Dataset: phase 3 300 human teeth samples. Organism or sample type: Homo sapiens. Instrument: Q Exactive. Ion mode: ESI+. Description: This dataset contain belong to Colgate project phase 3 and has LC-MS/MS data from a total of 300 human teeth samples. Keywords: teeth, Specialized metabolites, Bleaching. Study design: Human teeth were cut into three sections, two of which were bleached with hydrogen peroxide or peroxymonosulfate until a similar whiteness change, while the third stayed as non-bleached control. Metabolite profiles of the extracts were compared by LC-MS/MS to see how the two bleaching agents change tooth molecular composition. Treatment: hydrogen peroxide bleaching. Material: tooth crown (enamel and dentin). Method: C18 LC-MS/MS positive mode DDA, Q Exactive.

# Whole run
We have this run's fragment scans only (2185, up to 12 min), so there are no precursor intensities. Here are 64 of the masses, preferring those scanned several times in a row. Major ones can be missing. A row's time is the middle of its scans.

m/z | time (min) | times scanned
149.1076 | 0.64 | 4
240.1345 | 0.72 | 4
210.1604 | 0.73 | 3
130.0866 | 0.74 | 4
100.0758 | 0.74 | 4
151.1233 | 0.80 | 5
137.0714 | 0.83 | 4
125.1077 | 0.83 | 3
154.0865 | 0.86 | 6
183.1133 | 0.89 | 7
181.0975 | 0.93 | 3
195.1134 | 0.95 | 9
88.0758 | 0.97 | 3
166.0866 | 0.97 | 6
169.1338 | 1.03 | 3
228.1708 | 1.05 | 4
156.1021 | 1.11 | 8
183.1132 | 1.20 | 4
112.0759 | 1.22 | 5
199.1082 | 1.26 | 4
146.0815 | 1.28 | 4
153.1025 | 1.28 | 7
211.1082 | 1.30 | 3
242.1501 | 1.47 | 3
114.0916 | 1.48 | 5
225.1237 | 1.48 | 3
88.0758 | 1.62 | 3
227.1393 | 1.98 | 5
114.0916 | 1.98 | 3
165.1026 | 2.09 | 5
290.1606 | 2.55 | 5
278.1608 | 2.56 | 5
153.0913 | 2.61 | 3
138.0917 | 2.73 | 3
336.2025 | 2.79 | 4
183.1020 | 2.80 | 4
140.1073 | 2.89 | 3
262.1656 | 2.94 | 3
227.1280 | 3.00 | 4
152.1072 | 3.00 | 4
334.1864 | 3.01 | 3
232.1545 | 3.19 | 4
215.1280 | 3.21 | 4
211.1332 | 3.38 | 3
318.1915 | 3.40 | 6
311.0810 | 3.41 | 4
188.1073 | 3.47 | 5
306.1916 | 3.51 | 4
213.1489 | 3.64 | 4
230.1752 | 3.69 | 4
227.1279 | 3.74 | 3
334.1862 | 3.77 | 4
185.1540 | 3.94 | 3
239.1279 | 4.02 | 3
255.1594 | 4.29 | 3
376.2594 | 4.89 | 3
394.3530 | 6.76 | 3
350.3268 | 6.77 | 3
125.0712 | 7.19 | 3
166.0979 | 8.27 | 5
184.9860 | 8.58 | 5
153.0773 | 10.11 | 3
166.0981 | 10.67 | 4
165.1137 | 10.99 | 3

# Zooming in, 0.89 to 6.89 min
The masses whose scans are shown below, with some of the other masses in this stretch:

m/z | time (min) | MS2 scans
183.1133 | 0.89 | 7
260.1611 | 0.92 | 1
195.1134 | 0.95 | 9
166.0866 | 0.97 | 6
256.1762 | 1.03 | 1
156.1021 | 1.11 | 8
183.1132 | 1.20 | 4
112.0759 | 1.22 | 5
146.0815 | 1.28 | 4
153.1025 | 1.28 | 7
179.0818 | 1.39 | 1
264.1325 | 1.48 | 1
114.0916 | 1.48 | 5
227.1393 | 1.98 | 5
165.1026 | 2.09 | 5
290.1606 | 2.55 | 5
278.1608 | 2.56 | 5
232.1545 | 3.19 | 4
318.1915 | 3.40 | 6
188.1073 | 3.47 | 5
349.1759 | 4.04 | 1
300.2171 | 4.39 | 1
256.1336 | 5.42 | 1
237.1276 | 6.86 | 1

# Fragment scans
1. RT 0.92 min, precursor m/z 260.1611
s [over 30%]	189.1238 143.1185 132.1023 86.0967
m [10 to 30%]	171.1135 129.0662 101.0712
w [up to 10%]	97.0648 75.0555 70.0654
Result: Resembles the [M+H]+ spectrum of Gly-Ile (CCC(C)C(NC(=O)CN)C(=O)O, m/z 189.1234); the precursor differs by +C3H5NO. Ion C11H22N3O4+, neutral C11H21N3O4. The formula is firmer than the structure.
Peak formulas, by exact mass: m/z 70.0654 C4H8N+; m/z 75.0555 C2H7N2O+; m/z 86.0967 C5H12N+; m/z 132.1023 C6H14NO2+; m/z 143.1185 C7H15N2O+; m/z 171.1135 C8H15N2O2+ (loss of C3H7NO2); m/z 189.1238 C8H17N2O3+ (loss of C3H5NO)

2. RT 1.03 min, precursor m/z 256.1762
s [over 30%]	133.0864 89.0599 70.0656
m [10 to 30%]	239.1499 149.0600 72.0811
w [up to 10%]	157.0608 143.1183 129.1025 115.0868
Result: The ion is C10H26NO6+. Confidence 0.99. Likely class: Organooxygen compounds.
Peak formulas, by exact mass: m/z 89.0599 C4H9O2+; m/z 133.0864 C6H13O3+; m/z 239.1499 C10H23O6+ (loss of NH3)

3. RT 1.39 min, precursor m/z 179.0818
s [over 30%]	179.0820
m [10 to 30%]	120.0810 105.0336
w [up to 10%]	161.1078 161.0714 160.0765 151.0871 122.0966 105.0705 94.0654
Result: Ion formula probably C9H11N2O2+. Confidence 0.82.
Peak formulas, by exact mass: m/z 94.0654 C6H8N+ (loss of C3H3NO2); m/z 105.0336 C7H5O+ (loss of C2H6N2O); m/z 105.0705 C8H9+ (loss of CH2N2O2); m/z 120.0810 C8H10N+ (loss of CHNO2); m/z 151.0871 C8H11N2O+ (loss of CO); m/z 161.0714 C9H9N2O+ (loss of H2O); m/z 179.0820 precursor

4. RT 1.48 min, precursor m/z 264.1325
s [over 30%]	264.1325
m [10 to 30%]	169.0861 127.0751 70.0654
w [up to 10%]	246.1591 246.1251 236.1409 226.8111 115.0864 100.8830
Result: The ion is C11H19N3NaO3+. Another ion of the same compound would help confirm this. Confidence 0.98.
Peak formulas, by exact mass: m/z 70.0654 C4H8N+; m/z 115.0864 C5H11N2O+; m/z 127.0751 C7H11O2+; m/z 169.0861 C9H13O3+ (loss of C2H6N3Na); m/z 264.1325 precursor

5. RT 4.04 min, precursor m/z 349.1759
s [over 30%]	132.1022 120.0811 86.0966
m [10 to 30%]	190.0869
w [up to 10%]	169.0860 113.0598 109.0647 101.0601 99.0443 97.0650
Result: Likely formula C18H24N2O5 ([M+H]+, ion C18H25N2O5+). Confidence 0.94.
Peak formulas, by exact mass: m/z 86.0966 C5H12N+; m/z 97.0650 C6H9O+; m/z 99.0443 C5H7O2+; m/z 101.0601 C5H9O2+; m/z 109.0647 C7H9O+; m/z 113.0598 C6H9O2+; m/z 120.0811 C8H10N+; m/z 132.1022 C6H14NO2+; m/z 169.0860 C9H13O3+; m/z 190.0869 C11H12NO2+

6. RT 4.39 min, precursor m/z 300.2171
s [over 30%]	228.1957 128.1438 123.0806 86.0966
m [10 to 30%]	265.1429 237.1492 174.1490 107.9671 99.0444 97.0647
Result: The ion is C16H30NO4+. Confidence 0.91.
Peak formulas, by exact mass: m/z 86.0966 C5H12N+; m/z 97.0647 C6H9O+; m/z 99.0444 C5H7O2+; m/z 123.0806 C8H11O+; m/z 128.1438 C8H18N+; m/z 174.1490 C9H20NO2+; m/z 228.1957 C13H26NO2+ (loss of C3H4O2); m/z 237.1492 C14H21O3+

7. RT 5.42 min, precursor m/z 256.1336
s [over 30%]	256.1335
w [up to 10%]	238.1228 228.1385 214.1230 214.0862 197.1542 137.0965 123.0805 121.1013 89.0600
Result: The ion is C16H18NO2+. Confidence 1.00.
Peak formulas, by exact mass: m/z 121.1013 C9H13+; m/z 123.0805 C8H11O+; m/z 137.0965 C9H13O+; m/z 214.0862 C13H12NO2+ (loss of C3H6); m/z 214.1230 C14H16NO+ (loss of C2H2O); m/z 228.1385 C15H18NO+ (loss of CO); m/z 238.1228 C16H16NO+ (loss of H2O); m/z 256.1335 precursor

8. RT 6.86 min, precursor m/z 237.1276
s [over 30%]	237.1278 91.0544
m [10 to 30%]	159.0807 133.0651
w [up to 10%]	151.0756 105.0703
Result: The ion is C17H17O+. Confidence 1.00.
Peak formulas, by exact mass: m/z 91.0544 C7H7+; m/z 105.0703 C8H9+; m/z 133.0651 C9H9O+; m/z 159.0807 C11H11O+ (loss of C6H6); m/z 237.1278 precursor

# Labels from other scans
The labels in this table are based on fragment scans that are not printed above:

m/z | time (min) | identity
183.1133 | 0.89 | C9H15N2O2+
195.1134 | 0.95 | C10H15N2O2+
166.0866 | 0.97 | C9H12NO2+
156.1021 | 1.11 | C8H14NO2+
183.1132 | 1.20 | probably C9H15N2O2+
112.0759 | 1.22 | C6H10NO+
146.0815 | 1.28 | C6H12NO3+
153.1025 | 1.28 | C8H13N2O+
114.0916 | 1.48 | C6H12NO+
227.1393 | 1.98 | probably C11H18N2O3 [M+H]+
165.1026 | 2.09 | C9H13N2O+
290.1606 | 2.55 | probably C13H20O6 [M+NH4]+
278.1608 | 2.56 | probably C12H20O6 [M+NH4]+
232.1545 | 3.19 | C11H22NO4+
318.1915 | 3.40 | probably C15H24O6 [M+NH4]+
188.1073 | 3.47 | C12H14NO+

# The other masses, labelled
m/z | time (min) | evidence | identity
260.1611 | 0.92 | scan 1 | probably C11H21N3O4 [M+H]+
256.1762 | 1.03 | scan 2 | C10H26NO6+
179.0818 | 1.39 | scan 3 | tentatively C9H11N2O2+
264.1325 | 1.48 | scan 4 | probably C11H19N3NaO3+
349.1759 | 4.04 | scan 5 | probably C18H24N2O5 [M+H]+
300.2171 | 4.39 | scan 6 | C16H30NO4+
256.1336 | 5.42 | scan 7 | C16H18NO2+
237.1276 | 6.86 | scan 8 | C17H17O+